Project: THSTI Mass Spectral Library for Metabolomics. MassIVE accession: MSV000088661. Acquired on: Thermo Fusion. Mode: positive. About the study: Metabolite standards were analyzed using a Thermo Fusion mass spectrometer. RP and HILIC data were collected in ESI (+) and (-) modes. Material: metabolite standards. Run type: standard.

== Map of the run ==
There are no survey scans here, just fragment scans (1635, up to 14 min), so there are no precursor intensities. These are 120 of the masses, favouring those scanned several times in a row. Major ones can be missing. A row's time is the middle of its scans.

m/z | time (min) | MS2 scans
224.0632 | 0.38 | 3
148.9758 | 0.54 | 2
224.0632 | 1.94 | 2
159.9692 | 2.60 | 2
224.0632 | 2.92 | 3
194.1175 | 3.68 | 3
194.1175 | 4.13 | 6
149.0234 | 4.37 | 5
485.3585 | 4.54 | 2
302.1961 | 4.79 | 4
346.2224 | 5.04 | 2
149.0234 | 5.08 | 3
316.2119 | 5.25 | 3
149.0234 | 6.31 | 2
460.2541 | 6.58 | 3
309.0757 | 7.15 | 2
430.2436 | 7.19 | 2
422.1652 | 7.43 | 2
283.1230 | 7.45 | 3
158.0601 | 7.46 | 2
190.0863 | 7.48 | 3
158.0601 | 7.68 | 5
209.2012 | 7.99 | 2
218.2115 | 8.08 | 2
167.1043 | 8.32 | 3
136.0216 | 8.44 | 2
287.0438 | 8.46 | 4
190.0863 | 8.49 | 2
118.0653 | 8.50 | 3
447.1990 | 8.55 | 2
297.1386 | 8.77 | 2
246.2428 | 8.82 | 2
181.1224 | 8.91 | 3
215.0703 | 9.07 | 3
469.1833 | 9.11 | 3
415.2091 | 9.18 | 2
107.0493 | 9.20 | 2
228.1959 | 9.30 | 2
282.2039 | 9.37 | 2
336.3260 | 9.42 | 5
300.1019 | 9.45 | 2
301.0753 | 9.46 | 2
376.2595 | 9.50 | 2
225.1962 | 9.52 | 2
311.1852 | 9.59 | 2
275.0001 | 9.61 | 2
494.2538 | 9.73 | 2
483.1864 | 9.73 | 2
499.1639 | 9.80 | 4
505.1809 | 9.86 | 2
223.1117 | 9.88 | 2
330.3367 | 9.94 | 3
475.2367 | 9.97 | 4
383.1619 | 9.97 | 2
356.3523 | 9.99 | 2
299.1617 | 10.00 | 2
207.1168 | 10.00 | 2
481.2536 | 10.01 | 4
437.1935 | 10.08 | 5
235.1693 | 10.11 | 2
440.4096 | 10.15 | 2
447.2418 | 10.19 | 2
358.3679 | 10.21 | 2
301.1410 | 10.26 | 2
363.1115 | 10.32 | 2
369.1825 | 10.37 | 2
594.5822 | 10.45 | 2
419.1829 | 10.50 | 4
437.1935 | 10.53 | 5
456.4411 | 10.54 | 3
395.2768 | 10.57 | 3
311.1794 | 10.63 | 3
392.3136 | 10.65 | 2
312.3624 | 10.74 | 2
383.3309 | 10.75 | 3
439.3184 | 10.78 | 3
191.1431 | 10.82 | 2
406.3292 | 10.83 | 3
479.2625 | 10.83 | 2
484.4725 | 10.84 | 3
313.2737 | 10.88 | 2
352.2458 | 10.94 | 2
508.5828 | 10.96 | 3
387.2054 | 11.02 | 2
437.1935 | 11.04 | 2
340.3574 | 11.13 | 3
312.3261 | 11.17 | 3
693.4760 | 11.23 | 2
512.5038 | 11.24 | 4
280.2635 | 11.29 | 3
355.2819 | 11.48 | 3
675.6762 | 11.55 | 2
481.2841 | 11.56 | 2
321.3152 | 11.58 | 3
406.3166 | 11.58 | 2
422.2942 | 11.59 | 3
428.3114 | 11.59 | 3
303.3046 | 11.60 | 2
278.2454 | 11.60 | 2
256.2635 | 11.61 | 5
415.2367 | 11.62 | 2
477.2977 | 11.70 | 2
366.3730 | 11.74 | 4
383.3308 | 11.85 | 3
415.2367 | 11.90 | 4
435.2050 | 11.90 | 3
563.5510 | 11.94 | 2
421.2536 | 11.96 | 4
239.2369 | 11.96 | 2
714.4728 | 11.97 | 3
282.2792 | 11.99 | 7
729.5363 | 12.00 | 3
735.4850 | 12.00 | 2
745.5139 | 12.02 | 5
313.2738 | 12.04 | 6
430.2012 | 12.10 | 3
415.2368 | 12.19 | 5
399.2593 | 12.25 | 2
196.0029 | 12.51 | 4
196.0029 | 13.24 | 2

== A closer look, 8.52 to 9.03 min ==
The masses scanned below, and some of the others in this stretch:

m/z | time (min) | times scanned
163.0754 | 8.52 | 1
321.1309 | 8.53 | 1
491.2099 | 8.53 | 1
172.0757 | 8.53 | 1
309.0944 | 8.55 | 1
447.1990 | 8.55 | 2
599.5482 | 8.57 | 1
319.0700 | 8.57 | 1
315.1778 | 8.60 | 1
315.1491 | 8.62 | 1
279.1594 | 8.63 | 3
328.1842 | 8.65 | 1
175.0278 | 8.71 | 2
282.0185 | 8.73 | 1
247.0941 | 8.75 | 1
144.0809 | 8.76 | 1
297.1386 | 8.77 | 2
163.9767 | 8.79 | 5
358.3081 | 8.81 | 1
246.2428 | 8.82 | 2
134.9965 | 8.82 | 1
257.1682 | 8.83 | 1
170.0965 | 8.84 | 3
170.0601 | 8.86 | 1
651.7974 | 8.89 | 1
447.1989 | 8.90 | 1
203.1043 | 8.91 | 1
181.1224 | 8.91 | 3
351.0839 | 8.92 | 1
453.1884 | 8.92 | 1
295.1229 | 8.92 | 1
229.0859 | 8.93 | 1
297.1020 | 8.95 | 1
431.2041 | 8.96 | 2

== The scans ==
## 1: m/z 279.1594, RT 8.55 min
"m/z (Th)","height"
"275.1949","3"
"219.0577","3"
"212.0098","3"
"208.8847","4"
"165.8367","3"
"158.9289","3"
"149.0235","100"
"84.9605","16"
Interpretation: Likely formula C16H22O4 ([M+H]+, ion C16H23O4+). (p = 0.99). Likely class: Benzene and substituted derivatives.
Annotated peaks:
- 149.0235 = C8H5O3+ (C8H18O lost)

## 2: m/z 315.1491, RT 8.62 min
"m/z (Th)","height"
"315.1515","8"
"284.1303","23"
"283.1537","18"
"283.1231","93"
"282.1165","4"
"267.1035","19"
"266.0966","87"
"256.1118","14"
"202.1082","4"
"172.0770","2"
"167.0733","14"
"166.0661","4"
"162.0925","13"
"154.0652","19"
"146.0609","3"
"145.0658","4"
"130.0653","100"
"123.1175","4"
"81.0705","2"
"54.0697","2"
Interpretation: Likely formula C21H18N2O ([M+H]+, ion C21H19N2O+). (p = 0.82).
Annotated peaks:
- 315.1515 = precursor
- 283.1231 = C20H15N2+ (CH4O lost)
- 266.0966 = C20H12N+
- 256.1118 = C19H14N+ (C2H5NO lost)
- 167.0733 = C12H9N+•
- 166.0661 = C12H8N+ (C9H11NO lost)
- 162.0925 = C10H12NO+ (C11H7N lost)
- 154.0652 = C11H8N+ (C10H11NO lost)
- 145.0658 = C10H9O+ (C11H10N2 lost)
- 130.0653 = C9H8N+ (C12H11NO lost)

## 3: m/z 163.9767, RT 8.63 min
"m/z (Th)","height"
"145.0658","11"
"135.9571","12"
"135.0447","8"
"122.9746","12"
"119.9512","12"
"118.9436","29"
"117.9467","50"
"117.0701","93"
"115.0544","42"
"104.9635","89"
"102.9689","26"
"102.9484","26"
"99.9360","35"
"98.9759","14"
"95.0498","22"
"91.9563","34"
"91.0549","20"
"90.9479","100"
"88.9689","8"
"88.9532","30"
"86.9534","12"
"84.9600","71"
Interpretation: Likely inorganic or metal-containing ion. (p = 0.80)

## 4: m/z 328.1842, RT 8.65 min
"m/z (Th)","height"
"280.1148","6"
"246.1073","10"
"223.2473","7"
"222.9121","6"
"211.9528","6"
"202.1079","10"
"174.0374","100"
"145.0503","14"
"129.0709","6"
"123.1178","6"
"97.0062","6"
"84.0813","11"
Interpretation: Likely formula C19H25N3S ([M+H]+, ion C19H26N3S+). (p = 0.89).
Annotated peaks:
- 246.1073 = C13H16N3S+ (C6H10 lost)
- 174.0374 = C10H8NS+ (C9H18N2 lost)
- 129.0709 = C10H9+ (C9H17N3S lost)
- 123.1178 = C9H15+
- 84.0813 = C5H10N+

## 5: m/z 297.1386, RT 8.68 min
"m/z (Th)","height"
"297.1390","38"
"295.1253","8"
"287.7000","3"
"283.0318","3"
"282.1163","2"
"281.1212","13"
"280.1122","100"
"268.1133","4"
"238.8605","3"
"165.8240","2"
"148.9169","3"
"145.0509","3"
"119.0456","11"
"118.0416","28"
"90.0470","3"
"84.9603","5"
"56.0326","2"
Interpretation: Tentatively renytoline, N=C(N)c1ccc(C=C2c3ccccc3-c3ccccc32)cc1 (C21H16N2, [M+H]+). (p = 0.56). Likely class: Fluorenes.
Annotated peaks:
- 297.1390 = precursor
- 281.1212 = C21H15N+•
- 280.1122 = C21H14N+ (NH3 lost)
- 268.1133 = C20H14N+ (CH3N lost)
Possible structures for C21H16N2 [M+H]+ (probability):
- renytoline, N=C(N)c1ccc(C=C2c3ccccc3-c3ccccc32)cc1, p=0.56
- 7,8-dihydrophenanthro[4,3-b]quinolin-11-amine, Nc1ccc2nc3c(cc2c1)CCc1ccc2ccccc2c1-3, p=0.06
- 2-naphthalen-1-yl-2,3-dihydro-1H-perimidine, c1ccc2c(C3Nc4cccc5cccc(c45)N3)cccc2c1, p=0.03
- none of these, p=0.35

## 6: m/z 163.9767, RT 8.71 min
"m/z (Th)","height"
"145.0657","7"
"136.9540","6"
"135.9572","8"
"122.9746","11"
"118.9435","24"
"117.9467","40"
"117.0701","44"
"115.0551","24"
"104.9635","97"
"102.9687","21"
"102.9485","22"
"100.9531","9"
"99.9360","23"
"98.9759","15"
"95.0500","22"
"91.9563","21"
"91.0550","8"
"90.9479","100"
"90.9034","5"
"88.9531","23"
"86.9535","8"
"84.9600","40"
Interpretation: Likely inorganic or metal-containing ion. (p = 0.80)

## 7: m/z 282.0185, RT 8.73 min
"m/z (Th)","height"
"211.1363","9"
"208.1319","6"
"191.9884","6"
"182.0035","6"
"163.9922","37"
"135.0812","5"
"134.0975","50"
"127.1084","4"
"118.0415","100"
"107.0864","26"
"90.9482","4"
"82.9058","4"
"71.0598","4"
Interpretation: Formula: undetermined. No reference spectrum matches.

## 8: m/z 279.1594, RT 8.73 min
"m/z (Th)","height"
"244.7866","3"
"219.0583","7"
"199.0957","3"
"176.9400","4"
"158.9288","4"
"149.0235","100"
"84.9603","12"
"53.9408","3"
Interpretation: Likely formula C16H22O4 ([M+H]+, ion C16H23O4+). (p = 1.00). Likely class: Benzene and substituted derivatives.
Annotated peaks:
- 149.0235 = C8H5O3+ (C8H18O lost)

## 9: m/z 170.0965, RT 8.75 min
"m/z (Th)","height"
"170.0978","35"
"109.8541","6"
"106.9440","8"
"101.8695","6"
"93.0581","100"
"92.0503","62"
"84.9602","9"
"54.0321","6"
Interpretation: Composition C12H12N+; not identified further. (p = 1.00). Likely class: Benzene and substituted derivatives.
Annotated peaks:
- 170.0978 = precursor
- 93.0581 = C6H7N+•
- 92.0503 = C6H6N+ (C6H6 lost)

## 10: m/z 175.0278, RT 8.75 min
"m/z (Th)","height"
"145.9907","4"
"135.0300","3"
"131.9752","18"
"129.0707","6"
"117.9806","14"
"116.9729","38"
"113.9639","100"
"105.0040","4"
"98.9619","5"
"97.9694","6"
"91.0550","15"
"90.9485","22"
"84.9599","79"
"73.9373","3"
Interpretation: Likely inorganic or metal-containing ion. (p = 0.80)

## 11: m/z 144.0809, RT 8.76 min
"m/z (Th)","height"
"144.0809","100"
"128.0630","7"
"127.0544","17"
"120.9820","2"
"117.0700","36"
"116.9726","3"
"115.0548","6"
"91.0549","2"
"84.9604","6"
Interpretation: Composition C10H10N+; not identified further. (p = 1.00).
Annotated peaks:
- 144.0809 = precursor
- 128.0630 = C10H8+•
- 127.0544 = C10H7+ (NH3 lost)
- 117.0700 = C9H9+ (HCN lost)
- 115.0548 = C9H7+ (CH3N lost)
- 91.0549 = C7H7+ (C3H3N lost)

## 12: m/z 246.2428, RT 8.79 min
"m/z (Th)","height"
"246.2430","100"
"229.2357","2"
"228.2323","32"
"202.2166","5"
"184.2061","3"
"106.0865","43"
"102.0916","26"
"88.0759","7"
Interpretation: Composition C14H32NO2+; not identified further. (p = 1.00). Likely class: Fatty Acyls.
Annotated peaks:
- 246.2430 = precursor
- 228.2323 = C14H30NO+ (H2O lost)
- 202.2166 = C12H28NO+ (C2H4O lost)
- 184.2061 = C12H26N+ (C2H6O2 lost)

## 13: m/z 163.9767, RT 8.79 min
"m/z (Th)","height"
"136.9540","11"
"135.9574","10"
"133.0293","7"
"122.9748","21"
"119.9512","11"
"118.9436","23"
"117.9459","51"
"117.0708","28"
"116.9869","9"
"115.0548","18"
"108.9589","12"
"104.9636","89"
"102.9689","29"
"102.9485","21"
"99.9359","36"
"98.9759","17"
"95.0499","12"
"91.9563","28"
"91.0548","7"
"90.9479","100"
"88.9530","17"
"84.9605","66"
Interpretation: Likely inorganic or metal-containing ion. (p = 0.80)

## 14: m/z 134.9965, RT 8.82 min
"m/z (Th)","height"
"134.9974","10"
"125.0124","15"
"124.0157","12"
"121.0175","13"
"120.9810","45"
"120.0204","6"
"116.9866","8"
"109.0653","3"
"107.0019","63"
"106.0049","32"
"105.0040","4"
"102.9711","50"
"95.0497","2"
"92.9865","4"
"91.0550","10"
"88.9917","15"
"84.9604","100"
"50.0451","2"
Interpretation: Reads as calcium adduct ion (CaC2H7O4+). (p = 0.91)

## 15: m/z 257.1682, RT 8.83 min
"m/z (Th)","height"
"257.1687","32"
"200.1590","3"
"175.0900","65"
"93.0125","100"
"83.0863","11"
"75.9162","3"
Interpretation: Likely formula C13H24N2OS ([M+H]+, ion C13H25N2OS+). (p = 0.98).
Annotated peaks:
- 257.1687 = precursor
- 175.0900 = C7H15N2OS+ (C6H10 lost)
- 83.0863 = C6H11+ (C7H14N2OS lost)

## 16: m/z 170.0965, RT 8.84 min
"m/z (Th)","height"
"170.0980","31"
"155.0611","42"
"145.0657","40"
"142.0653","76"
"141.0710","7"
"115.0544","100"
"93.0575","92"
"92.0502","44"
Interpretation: Composition C12H12N+; not identified further. (p = 1.00).
Annotated peaks:
- 170.0980 = precursor
- 142.0653 = C10H8N+ (C2H4 lost)
- 141.0710 = C11H9+ (CH3N lost)
- 115.0544 = C9H7+ (C3H5N lost)
- 93.0575 = C6H7N+•
- 92.0502 = C6H6N+ (C6H6 lost)

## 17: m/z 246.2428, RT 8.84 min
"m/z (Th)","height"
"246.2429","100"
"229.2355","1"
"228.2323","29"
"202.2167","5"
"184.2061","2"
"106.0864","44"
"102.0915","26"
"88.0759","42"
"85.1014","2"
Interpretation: Composition C14H32NO2+; not identified further. (p = 1.00).
Annotated peaks:
- 246.2429 = precursor
- 228.2323 = C14H30NO+ (H2O lost)
- 202.2167 = C12H28NO+ (C2H4O lost)
- 184.2061 = C12H26N+ (C2H6O2 lost)
- 85.1014 = C6H13+ (C8H19NO2 lost)

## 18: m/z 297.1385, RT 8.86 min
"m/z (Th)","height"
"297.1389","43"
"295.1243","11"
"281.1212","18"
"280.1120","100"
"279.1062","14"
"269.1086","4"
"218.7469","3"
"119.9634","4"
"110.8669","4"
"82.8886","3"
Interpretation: [M+H]+ of C21H16N2, probably renytoline, N=C(N)c1ccc(C=C2c3ccccc3-c3ccccc32)cc1. (p = 0.78).
Annotated peaks:
- 297.1389 = precursor
- 281.1212 = C21H15N+•
- 280.1120 = C21H14N+ (NH3 lost)
- 269.1086 = C19H13N2+ (C2H4 lost)
Possible structures for C21H16N2 [M+H]+ (probability):
- renytoline, N=C(N)c1ccc(C=C2c3ccccc3-c3ccccc32)cc1, p=0.78
- none of these, p=0.22

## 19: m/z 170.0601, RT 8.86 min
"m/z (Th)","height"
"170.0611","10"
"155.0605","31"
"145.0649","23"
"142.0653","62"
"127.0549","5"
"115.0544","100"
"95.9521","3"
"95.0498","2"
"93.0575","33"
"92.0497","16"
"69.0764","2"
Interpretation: Composition C11H8NO+; not identified further. (p = 1.00).
Annotated peaks:
- 170.0611 = precursor
- 142.0653 = C10H8N+ (CO lost)
- 127.0549 = C10H7+ (HNCO lost)
- 115.0544 = C9H7+ (C2HNO lost)

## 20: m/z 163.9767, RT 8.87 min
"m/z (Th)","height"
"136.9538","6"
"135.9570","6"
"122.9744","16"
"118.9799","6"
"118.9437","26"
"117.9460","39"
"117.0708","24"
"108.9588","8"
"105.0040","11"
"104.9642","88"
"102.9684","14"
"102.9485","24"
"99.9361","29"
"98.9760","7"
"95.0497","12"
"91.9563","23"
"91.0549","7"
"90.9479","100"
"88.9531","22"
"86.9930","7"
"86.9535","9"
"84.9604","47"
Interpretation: Likely inorganic or metal-containing ion. (p = 0.80)

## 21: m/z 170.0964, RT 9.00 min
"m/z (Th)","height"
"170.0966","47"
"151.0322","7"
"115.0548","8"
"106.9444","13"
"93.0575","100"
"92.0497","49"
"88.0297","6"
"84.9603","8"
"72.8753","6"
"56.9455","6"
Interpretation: Composition C12H12N+; not identified further. (p = 1.00).
Annotated peaks:
- 170.0966 = precursor
- 115.0548 = C9H7+ (C3H5N lost)
- 93.0575 = C6H7N+•
- 92.0497 = C6H6N+ (C6H6 lost)

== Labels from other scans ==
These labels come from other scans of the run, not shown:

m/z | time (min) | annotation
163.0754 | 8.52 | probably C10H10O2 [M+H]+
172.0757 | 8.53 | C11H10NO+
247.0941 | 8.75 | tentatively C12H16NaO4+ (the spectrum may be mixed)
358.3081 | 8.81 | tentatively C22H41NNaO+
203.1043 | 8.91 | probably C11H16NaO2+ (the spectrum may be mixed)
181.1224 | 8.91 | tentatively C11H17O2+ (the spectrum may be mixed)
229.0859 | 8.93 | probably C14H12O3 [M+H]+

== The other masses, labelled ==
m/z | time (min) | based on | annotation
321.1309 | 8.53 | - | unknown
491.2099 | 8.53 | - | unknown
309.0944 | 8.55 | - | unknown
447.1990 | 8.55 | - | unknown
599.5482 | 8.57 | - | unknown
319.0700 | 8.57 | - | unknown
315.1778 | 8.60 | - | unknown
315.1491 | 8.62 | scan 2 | probably C21H18N2O [M+H]+
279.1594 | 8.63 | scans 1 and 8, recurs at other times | probably C16H22O4 [M+H]+ (perhaps background, or a peak's tail)
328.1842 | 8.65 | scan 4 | probably C19H25N3S [M+H]+
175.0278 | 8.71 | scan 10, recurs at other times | probably an inorganic or metal-containing ion (perhaps background, or a peak's tail)
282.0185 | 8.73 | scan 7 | unknown
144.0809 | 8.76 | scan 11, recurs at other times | C10H10N+ (perhaps background, or a peak's tail)
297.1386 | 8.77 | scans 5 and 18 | likely renytoline, C21H16N2 [M+H]+
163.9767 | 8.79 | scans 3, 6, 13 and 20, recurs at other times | probably an inorganic or metal-containing ion (perhaps background, or a peak's tail)
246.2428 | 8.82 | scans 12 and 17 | C14H32NO2+
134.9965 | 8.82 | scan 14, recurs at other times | probably a calcium adduct ion (perhaps background, or a peak's tail)
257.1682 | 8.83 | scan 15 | probably C13H24N2OS [M+H]+
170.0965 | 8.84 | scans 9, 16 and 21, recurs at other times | C12H12N+ (perhaps background, or a peak's tail)
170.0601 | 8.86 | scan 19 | C11H8NO+
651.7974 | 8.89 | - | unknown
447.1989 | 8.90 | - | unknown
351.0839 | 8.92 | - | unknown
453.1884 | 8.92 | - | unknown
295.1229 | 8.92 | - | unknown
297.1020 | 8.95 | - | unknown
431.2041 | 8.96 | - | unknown